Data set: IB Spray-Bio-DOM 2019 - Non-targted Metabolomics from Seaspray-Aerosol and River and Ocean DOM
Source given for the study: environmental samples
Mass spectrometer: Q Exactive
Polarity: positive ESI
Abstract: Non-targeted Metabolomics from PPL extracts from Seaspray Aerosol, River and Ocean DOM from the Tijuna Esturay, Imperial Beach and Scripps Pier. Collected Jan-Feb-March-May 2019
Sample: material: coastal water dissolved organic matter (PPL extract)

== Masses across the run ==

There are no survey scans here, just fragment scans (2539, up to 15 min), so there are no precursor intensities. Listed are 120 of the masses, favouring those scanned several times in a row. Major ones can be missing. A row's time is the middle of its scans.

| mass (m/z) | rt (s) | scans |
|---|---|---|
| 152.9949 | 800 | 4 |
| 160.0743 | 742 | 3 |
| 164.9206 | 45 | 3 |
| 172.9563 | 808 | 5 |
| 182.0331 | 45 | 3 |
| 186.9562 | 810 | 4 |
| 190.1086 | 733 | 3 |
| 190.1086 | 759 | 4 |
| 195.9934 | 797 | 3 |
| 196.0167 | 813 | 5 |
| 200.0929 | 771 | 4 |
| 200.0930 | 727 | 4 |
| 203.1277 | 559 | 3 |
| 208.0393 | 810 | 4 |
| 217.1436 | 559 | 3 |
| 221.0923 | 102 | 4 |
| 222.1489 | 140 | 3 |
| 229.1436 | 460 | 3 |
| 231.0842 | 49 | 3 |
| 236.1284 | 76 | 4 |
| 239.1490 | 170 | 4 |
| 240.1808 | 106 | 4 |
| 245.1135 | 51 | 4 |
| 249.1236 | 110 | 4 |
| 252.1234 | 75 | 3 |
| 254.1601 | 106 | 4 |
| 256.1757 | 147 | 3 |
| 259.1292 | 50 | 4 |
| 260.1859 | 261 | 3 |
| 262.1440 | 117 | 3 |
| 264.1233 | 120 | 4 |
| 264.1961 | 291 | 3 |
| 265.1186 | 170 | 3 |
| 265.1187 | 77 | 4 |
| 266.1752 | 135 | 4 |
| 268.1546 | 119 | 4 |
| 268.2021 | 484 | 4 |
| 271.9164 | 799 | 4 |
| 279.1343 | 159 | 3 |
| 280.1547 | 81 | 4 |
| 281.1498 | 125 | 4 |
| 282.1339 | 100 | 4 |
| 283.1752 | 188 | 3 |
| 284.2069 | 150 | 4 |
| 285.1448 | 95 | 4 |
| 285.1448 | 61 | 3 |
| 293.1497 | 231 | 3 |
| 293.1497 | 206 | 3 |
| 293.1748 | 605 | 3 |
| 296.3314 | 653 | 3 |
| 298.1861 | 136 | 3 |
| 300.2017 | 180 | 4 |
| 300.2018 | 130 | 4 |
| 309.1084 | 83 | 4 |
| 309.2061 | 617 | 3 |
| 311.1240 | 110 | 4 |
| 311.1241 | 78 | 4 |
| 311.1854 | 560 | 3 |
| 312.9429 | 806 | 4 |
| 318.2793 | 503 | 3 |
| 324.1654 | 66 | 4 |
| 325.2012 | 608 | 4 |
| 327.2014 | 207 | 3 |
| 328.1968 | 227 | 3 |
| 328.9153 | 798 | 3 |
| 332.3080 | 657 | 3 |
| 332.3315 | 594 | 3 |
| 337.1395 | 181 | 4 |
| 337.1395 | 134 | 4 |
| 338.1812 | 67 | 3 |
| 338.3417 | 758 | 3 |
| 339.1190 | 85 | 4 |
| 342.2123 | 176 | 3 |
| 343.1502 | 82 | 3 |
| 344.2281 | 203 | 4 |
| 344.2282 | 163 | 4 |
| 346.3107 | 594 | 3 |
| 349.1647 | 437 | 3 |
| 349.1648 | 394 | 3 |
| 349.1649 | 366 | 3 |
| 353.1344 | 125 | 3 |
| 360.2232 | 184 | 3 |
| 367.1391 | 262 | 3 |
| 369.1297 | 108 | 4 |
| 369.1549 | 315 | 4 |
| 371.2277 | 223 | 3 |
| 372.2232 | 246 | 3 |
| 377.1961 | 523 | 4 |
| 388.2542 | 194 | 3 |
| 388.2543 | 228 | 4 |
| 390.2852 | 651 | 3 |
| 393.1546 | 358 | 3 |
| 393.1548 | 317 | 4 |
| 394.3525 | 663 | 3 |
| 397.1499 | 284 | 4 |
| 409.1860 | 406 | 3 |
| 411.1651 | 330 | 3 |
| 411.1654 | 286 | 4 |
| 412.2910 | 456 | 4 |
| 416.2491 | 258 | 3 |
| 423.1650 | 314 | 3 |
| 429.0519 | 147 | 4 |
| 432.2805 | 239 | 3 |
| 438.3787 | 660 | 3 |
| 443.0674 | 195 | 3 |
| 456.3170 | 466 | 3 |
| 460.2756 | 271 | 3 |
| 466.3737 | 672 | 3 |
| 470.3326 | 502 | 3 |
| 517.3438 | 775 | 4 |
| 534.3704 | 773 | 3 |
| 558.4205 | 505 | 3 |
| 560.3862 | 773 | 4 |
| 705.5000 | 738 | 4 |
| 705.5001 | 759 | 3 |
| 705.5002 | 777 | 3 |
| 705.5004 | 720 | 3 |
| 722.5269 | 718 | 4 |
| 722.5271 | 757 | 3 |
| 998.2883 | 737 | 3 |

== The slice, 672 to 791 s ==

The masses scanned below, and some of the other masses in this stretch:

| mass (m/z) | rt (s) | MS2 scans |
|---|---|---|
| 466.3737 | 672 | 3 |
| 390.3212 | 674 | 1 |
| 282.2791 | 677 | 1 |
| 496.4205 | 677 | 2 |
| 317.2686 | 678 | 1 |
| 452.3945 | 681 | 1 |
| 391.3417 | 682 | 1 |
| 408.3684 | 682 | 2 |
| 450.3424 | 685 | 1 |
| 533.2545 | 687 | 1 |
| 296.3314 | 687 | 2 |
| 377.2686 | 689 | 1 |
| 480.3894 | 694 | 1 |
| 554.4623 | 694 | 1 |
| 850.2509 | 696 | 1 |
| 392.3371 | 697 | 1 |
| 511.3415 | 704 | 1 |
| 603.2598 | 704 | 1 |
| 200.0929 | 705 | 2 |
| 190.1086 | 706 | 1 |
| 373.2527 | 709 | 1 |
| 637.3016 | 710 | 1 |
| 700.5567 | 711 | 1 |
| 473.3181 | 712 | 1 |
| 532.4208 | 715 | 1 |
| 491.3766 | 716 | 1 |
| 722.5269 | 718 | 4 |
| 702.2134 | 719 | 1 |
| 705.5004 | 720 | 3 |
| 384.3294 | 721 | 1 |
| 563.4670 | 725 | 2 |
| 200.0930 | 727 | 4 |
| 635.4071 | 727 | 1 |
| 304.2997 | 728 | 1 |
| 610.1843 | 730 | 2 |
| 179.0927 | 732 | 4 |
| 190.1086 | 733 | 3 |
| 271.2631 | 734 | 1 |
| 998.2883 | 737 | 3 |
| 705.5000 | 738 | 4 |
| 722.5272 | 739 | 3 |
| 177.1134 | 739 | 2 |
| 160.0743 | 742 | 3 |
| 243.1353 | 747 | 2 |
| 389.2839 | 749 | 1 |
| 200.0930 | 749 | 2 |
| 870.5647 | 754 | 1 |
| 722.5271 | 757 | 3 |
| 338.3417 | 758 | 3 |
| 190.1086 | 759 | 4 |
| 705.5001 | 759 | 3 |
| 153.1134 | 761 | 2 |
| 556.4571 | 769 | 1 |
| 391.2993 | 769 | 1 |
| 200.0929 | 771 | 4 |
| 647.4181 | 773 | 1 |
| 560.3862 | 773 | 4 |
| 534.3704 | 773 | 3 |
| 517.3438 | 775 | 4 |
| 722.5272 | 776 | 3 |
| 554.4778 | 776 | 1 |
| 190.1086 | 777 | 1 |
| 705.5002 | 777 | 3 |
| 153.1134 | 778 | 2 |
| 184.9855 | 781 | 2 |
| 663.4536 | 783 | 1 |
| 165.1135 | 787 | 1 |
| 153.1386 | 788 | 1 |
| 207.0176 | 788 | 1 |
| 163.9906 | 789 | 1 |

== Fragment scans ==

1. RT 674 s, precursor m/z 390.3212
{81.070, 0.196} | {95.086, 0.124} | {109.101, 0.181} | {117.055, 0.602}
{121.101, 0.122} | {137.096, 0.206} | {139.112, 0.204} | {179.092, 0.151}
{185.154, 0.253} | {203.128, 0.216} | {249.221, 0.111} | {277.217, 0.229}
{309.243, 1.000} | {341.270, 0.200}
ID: Tentative composition C21H44NO5+.
Assigned peaks:
81.070 C6H9+
95.086 C7H11+
109.101 C8H13+
117.055 C5H9O3+
121.101 C9H13+
137.096 C9H13O+
139.112 C9H15O+
179.092 C7H15O5+
185.154 C11H21O2+
203.128 C10H19O4+
277.217 C18H29O2+
309.243 C19H33O3+

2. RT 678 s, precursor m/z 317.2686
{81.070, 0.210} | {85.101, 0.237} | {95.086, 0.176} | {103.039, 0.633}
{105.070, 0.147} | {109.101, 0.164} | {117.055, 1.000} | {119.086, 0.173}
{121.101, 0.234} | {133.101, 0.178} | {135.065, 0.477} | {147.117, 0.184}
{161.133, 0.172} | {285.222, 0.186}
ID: Tentative composition C18H37O4+.
Assigned peaks:
81.070 C6H9+
85.101 C6H13+
95.086 C7H11+
103.039 C4H7O3+
105.070 C8H9+
109.101 C8H13+
117.055 C5H9O3+
119.086 C9H11+
121.101 C9H13+
133.101 C10H13+
135.065 C5H11O4+
147.117 C11H15+
161.133 C12H17+

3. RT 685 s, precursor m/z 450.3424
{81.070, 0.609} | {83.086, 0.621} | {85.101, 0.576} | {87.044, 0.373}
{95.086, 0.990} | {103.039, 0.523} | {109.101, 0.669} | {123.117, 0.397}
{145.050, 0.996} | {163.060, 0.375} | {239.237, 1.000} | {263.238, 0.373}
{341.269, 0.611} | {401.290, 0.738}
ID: Likely formula C23H44O7 ([M+NH4]+, ion C23H48NO7+).
Assigned peaks:
81.070 C6H9+
83.086 C6H11+
85.101 C6H13+
87.044 C4H7O2+
95.086 C7H11+
103.039 C4H7O3+
109.101 C8H13+
123.117 C9H15+
145.050 C6H9O4+
163.060 C6H11O5+
239.237 C16H31O+
341.269 C20H37O4+
401.290 C22H41O6+

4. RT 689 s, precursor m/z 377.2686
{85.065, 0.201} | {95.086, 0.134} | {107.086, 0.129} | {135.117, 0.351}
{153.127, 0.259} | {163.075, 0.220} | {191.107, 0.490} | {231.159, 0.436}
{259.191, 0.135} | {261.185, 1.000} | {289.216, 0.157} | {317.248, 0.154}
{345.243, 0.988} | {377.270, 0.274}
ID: The ion is C23H37O4+.
Assigned peaks:
85.065 C5H9O+
95.086 C7H11+
107.086 C8H11+
135.117 C10H15+
153.127 C10H17O+
163.075 C10H11O2+
191.107 C12H15O2+
231.159 C12H23O4+
259.191 C14H27O4+
261.185 C17H25O2+
289.216 C19H29O2+ (C4H8O2 lost)
317.248 C21H33O2+ (C2H4O2 lost)
345.243 C22H33O3+ (CH4O lost)
377.270 C23H37O4+ precursor

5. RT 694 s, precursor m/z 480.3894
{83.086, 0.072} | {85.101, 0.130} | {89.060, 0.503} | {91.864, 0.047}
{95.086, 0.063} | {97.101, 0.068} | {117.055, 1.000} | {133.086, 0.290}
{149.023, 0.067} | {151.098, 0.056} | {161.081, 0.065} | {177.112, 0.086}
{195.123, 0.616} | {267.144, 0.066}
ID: Likely formula C25H50O7 ([M+NH4]+, ion C25H54NO7+).
Assigned peaks:
83.086 C6H11+
85.101 C6H13+
95.086 C7H11+
97.101 C7H13+
117.055 C5H9O3+
161.081 C7H13O4+
195.123 C8H19O5+
267.144 C11H23O7+

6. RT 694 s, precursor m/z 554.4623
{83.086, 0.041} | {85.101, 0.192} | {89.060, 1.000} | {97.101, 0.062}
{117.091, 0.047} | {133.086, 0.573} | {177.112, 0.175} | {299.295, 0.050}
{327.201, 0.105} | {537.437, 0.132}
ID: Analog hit: Polidocanol | CCCCCCCCCCCCOCCOCCOCCOCCOCCOCCOCCOCCOCCO | [M+NH4]+ | delta -46.0055 | -CH2O2. (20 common, 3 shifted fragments) Likely C29H60O8, observed as [M+NH4]+. The link is tentative.
Assigned peaks:
83.086 C6H11+
85.101 C6H13+
97.101 C7H13+
117.091 C6H13O2+
327.201 C14H31O8+
537.437 C29H61O8+ (NH3 lost)

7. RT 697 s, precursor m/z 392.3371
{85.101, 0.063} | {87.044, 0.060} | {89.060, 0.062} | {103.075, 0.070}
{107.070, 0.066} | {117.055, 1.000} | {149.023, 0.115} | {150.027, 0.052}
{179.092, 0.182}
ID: Likely formula C21H42O5 ([M+NH4]+, ion C21H46NO5+).
Assigned peaks:
85.101 C6H13+
87.044 C4H7O2+
103.075 C5H11O2+
107.070 C4H11O3+
117.055 C5H9O3+
179.092 C7H15O5+
Chance of each structure for C21H42O5 [M+NH4]+:
CCCCCCCCCCCCCCOCCOCCOCC(=O)OC (in silico): 0.17
other: 0.83

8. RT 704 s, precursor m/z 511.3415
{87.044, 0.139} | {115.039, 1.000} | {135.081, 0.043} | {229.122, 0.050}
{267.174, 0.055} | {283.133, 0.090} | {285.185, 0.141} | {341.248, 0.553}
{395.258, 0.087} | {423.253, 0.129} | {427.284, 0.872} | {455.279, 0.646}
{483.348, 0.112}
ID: The ion is C32H47O5+. Likely class: Benzene and substituted derivatives.
Assigned peaks:
87.044 C4H7O2+
115.039 C5H7O3+
135.081 C9H11O+
229.122 C15H17O2+
267.174 C19H23O+
283.133 C18H19O3+
285.185 C19H25O2+
341.248 C23H33O2+
395.258 C26H35O3+
423.253 C27H35O4+ (C5H12O lost)
427.284 C27H39O4+ (C5H8O lost)
455.279 C28H39O5+ (C4H8 lost)
483.348 C31H47O4+ (CO lost)

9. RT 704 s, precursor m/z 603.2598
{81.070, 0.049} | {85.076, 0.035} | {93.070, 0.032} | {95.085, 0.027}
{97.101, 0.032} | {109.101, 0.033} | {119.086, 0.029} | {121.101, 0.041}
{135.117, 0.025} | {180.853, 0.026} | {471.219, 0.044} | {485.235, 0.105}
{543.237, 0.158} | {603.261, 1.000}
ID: Tentative composition C34H36N4NaO5+. Another ion of the same compound would help confirm this.
Assigned peaks:
81.070 C6H9+
85.076 C4H9N2+
93.070 C7H9+
95.085 C7H11+
97.101 C7H13+
109.101 C8H13+
119.086 C9H11+
121.101 C9H13+
135.117 C10H15+
471.219 C31H27N4O+
485.235 C32H29N4O+
543.237 C32H32N4NaO3+ (C2H4O2 lost)
603.261 C34H36N4NaO5+ precursor

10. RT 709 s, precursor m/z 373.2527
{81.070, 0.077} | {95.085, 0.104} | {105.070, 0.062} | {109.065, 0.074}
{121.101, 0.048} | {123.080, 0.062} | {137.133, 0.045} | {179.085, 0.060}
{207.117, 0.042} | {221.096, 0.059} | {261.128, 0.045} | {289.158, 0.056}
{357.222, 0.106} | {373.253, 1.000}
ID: Formula only (level 4): ion C27H33O+; adduct uncertain.
Assigned peaks:
81.070 C6H9+
95.085 C7H11+
105.070 C8H9+
109.065 C7H9O+
121.101 C9H13+
123.080 C8H11O+
137.133 C10H17+
179.085 C14H11+
207.117 C16H15+
221.096 C16H13O+
261.128 C19H17O+
289.158 C21H21O+ (C6H12 lost)
357.222 C26H29O+ (CH4 lost)
373.253 C27H33O+ precursor

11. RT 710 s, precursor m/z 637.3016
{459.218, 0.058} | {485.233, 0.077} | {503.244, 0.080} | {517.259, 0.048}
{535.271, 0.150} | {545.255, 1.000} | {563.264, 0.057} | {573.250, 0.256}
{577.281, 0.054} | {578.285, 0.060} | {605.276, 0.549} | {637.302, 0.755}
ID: Likely formula C37H40N4O6 ([M+H]+, ion C37H41N4O6+).
Assigned peaks:
535.271 C33H35N4O3+
545.255 C34H33N4O3+ (C3H8O3 lost)
563.264 C34H35N4O4+ (C3H6O2 lost)
573.250 C35H33N4O4+
577.281 C35H37N4O4+ (C2H4O2 lost)
605.276 C36H37N4O5+ (CH4O lost)
637.302 C37H41N4O6+ precursor
Chance of each structure for C37H40N4O6 [M+H]+:
C=Cc1c(C)c2cc3nc(c(CC(=O)OC)c4nc(cc5[nH]c(cc1[nH]2)c(C)c5CC)C(C)=C4C(=O)OC)C(=CCC(=O)OC)C3C: 0.26
C=Cc1c(C)c2cc3nc(c(CCC(=O)OC)c4nc(cc5[nH]c(cc1[nH]2)c(C)c5CC)C(C)=C4C(=O)OC)C(CCC(=O)O)=C3C: 0.03
other: 0.71

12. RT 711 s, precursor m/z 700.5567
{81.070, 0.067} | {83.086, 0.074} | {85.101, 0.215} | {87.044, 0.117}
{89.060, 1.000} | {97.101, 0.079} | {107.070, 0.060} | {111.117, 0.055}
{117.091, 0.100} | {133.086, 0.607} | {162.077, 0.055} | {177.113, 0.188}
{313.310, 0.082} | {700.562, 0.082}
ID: Likely formula C36H74O11 ([M+NH4]+, ion C36H78NO11+).
Assigned peaks:
81.070 C6H9+
83.086 C6H11+
85.101 C6H13+
87.044 C4H7O2+
89.060 C4H9O2+
97.101 C7H13+
107.070 C4H11O3+
111.117 C8H15+
117.091 C6H13O2+
133.086 C6H13O3+
162.077 C6H12NO4+
177.113 C8H17O4+
313.310 C20H41O2+
700.562 C36H78NO11+ precursor
Chance of each structure for C36H74O11 [M+NH4]+:
CCCCCCCCCCCCCCCCOCCOCCOCCOCCOCCOCCOCCOCCOCCOCCO: 0.50
other: 0.50

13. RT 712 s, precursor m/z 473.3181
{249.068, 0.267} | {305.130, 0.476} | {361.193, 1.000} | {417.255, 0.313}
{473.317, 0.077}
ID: Likely formula C29H45O3P ([M+H]+, ion C29H46O3P+).
Assigned peaks:
249.068 C13H14O3P+
305.130 C17H22O3P+
361.193 C21H30O3P+
417.255 C25H38O3P+ (C4H8 lost)
473.317 C29H46O3P+ precursor
Chance of each structure for C29H45O3P [M+H]+:
CC(C)(C)c1ccc(OP(C)(=O)Oc2ccc(C(C)(C)C)cc2C(C)(C)C)c(C(C)(C)C)c1: 0.25
bis(2,4-ditert-butylphenyl) methyl phosphite, COP(Oc1ccc(C(C)(C)C)cc1C(C)(C)C)Oc1ccc(C(C)(C)C)cc1C(C)(C)C: 0.14
Cc1cc(C(C)(C)C)c(OP(O)Oc2ccc(C(C)(C)C)cc2C(C)(C)C)c(C(C)(C)C)c1: 0.11
other: 0.50

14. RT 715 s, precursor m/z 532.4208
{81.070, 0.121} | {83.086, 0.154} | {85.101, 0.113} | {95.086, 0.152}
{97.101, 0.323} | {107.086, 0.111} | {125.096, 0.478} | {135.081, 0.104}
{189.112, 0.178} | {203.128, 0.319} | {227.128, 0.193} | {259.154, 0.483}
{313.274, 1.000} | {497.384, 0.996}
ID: Tentative composition C29H58NO7+.
Assigned peaks:
81.070 C6H9+
83.086 C6H11+
85.101 C6H13+
95.086 C7H11+
97.101 C7H13+
107.086 C8H11+
125.096 C8H13O+
135.081 C9H11O+
189.112 C9H17O4+
203.128 C10H19O4+
227.128 C12H19O4+
259.154 C13H23O5+
313.274 C19H37O3+
497.384 C29H53O6+ (H2O + NH3 lost)

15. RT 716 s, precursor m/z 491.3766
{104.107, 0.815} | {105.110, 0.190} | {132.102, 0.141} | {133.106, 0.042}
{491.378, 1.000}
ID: [M+H]+ of C26H51NO7; probably LDGCC 16:0, CCCCCCCCCCCCCCCC(=O)OCC(O)COC(OCC[N+](C)(C)C)C(=O)[O-] or a near isomer. The selected precursor is its M+1 isotope peak.

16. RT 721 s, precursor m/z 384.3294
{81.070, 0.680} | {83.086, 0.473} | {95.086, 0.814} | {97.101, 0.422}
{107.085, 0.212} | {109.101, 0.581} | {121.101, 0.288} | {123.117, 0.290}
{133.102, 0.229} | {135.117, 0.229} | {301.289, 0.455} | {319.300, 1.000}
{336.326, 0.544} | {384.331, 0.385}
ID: Likely formula C23H45NOS ([M+H]+, ion C23H46NOS+).
Assigned peaks:
81.070 C6H9+
83.086 C6H11+
95.086 C7H11+
97.101 C7H13+
107.085 C8H11+
109.101 C8H13+
121.101 C9H13+
123.117 C9H15+
133.102 C10H13+
135.117 C10H15+
301.289 C22H37+
319.300 C22H39O+
336.326 C22H42NO+ (CH4S lost)
384.331 C23H46NOS+ precursor

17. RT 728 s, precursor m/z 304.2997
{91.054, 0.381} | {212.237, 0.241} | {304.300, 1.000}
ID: [M]+ of C21H38N: Benzododecinium, CCCCCCCCCCCC[N+](C)(C)Cc1ccccc1, or an isomer much like it.
Assigned peaks:
91.054 C7H7+
212.237 C14H30N+ (C7H8 lost)
304.300 C21H38N+ precursor
Chance of each structure for C21H38N [M]+:
Benzododecinium, CCCCCCCCCCCC[N+](C)(C)Cc1ccccc1: 0.49
other: 0.51

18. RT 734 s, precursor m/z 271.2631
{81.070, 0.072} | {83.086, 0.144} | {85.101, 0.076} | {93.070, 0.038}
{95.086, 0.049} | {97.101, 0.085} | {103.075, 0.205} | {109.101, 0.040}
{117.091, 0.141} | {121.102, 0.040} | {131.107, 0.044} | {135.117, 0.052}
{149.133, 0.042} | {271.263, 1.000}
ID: Likely formula C17H34O2 ([M+H]+, ion C17H35O2+).
Assigned peaks:
81.070 C6H9+
83.086 C6H11+
85.101 C6H13+
93.070 C7H9+
95.086 C7H11+
97.101 C7H13+
103.075 C5H11O2+
109.101 C8H13+
117.091 C6H13O2+
121.102 C9H13+
131.107 C7H15O2+
135.117 C10H15+
149.133 C11H17+
271.263 C17H35O2+ precursor

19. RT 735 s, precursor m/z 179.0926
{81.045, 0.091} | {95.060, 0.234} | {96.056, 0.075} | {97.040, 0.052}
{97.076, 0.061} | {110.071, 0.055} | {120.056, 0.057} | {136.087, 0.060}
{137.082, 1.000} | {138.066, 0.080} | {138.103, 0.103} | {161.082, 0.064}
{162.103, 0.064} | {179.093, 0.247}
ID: Likely formula C8H10N4O ([M+H]+, ion C8H11N4O+).
Assigned peaks:
81.045 C4H5N2+ (C4H6N2O lost)
95.060 C5H7N2+ (C3H4N2O lost)
96.056 C4H6N3+ (C4H5NO lost)
97.040 C4H5N2O+ (C4H6N2 lost)
97.076 C5H9N2+ (C3H2N2O lost)
110.071 C5H8N3+ (C3H3NO lost)
120.056 C6H6N3+ (C2H5NO lost)
136.087 C7H10N3+ (HNCO lost)
137.082 C6H9N4+ (C2H2O lost)
138.066 C6H8N3O+ (C2H3N lost)
161.082 C8H9N4+ (H2O lost)
179.093 C8H11N4O+ precursor

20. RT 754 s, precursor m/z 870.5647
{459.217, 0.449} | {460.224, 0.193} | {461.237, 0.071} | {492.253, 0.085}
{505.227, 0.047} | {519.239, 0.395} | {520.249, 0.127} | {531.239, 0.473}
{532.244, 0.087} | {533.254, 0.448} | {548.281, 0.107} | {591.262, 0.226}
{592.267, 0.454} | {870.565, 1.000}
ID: Tentative composition C40H88NO14S2+. Another ion of the same compound would help confirm this.

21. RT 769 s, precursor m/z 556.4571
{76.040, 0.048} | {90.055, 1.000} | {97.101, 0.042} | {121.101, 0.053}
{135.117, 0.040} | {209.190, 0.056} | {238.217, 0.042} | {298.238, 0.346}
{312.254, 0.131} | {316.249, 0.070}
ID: The ion is C32H62NO6+.
Assigned peaks:
76.040 C2H6NO2+
90.055 C3H8NO2+
97.101 C7H13+
121.101 C9H13+
135.117 C10H15+
209.190 C14H25O+
238.217 C15H28NO+
298.238 C17H32NO3+
312.254 C18H34NO3+
316.249 C17H34NO4+

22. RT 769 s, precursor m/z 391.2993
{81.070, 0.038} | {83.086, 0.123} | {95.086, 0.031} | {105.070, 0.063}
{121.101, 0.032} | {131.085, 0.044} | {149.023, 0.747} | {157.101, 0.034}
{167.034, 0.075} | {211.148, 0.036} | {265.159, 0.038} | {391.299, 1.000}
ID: By mass alone: 131.085 C10H11+, 105.070 C8H9+, 83.086 C6H11+, 81.070 C6H9+.

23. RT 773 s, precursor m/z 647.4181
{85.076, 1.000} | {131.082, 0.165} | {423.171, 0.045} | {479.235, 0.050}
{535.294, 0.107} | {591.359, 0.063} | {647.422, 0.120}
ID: By mass alone: 131.082 C5H11N2O2+, 85.076 C4H9N2+.

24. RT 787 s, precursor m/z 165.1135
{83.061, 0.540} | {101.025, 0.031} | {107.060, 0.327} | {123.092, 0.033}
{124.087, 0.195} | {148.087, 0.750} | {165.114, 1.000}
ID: The ion is C8H13N4+.
Assigned peaks:
83.061 C4H7N2+ (C4H6N2 lost)
107.060 C6H7N2+ (C2H6N2 lost)
123.092 C7H11N2+ (CH2N2 lost)
124.087 C6H10N3+ (C2H3N lost)
148.087 C8H10N3+ (NH3 lost)
165.114 C8H13N4+ precursor

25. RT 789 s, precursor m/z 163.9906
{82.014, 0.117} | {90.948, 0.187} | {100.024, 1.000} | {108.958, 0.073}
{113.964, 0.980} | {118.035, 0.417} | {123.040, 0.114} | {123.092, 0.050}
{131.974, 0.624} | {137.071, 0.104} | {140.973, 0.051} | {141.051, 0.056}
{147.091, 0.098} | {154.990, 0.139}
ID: Likely iron adduct ion: FeC5H6N3+.

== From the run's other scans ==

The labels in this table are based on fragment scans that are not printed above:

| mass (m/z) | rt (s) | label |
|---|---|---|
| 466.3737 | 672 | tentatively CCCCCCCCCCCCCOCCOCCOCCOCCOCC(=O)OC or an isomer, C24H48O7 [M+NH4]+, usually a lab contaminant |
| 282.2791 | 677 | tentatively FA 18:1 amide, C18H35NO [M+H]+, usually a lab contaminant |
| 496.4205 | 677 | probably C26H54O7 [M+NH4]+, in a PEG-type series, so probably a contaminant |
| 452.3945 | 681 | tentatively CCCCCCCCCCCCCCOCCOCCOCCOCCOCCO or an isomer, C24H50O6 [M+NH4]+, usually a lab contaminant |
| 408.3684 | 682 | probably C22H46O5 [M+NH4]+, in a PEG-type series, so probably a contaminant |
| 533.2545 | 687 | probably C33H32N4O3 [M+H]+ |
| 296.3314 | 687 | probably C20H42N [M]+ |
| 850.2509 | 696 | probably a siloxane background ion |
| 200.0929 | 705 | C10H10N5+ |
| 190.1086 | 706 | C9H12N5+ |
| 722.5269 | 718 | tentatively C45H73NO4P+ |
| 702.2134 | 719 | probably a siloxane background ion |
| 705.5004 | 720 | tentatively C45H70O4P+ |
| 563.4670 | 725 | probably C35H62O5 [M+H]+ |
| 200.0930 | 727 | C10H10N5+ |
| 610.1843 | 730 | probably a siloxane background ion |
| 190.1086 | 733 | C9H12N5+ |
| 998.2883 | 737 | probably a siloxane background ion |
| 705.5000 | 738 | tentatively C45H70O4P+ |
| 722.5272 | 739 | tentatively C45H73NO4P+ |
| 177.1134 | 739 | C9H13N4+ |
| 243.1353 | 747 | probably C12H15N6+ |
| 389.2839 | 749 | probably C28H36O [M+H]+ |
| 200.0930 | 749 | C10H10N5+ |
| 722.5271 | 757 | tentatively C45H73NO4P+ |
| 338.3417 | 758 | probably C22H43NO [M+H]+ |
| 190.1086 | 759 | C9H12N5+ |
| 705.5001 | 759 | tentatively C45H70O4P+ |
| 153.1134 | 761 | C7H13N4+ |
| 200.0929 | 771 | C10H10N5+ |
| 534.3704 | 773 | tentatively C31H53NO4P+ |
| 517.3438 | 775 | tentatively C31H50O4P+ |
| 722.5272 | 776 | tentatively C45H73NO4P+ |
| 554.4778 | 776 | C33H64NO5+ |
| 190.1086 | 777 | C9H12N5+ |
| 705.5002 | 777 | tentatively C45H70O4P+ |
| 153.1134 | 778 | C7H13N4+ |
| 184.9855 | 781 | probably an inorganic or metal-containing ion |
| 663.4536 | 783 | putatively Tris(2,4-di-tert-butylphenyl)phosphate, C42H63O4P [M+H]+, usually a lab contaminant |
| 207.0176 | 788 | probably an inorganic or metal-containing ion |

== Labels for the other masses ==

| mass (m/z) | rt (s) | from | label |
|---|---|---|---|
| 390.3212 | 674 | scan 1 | tentatively C21H44NO5+ |
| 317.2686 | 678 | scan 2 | tentatively C18H37O4+ |
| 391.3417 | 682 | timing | probably [M+H]+ of the molecule that gives 408.3684 (C22H46O5), in a PEG-type series, so probably a contaminant |
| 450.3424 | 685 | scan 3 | probably C23H44O7 [M+NH4]+ |
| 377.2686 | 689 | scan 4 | C23H37O4+ |
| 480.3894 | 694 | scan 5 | probably C25H50O7 [M+NH4]+ |
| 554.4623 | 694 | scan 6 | probably C29H60O8 [M+NH4]+, in a PEG-type series, so probably a contaminant |
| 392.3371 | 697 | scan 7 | probably C21H42O5 [M+NH4]+ |
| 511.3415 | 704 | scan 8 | C32H47O5+ |
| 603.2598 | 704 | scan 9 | tentatively C34H36N4NaO5+ |
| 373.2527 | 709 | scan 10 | C27H33O+ |
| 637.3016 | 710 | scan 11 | probably C37H40N4O6 [M+H]+ |
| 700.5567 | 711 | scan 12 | probably C36H74O11 [M+NH4]+ |
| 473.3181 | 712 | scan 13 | probably C29H45O3P [M+H]+ |
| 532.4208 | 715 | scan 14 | tentatively C29H58NO7+ |
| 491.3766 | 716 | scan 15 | perhaps an isotope peak of C26H52NO7+ |
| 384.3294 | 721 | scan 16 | probably C23H45NOS [M+H]+ |
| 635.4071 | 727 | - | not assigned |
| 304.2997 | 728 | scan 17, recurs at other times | Benzododecinium or an isomer, C21H38N [M]+, usually a lab contaminant (perhaps background, or a peak's tail) |
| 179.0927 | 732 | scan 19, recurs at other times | probably C8H10N4O [M+H]+ (perhaps background, or a peak's tail) |
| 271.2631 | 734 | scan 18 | probably C17H34O2 [M+H]+ |
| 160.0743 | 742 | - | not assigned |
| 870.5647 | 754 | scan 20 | tentatively C40H88NO14S2+ |
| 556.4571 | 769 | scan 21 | C32H62NO6+ |
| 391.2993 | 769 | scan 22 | not assigned |
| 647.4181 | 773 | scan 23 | not assigned |
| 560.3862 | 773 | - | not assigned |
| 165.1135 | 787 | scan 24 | C8H13N4+ |
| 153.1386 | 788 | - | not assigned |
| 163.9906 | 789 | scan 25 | probably an iron adduct ion |

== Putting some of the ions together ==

- At 682 s, 2 masses probably come from one molecule, C22H46O5, in a PEG-type series, so probably a contaminant: 408.3684 [M+NH4]+ and 391.3417 [M+H]+.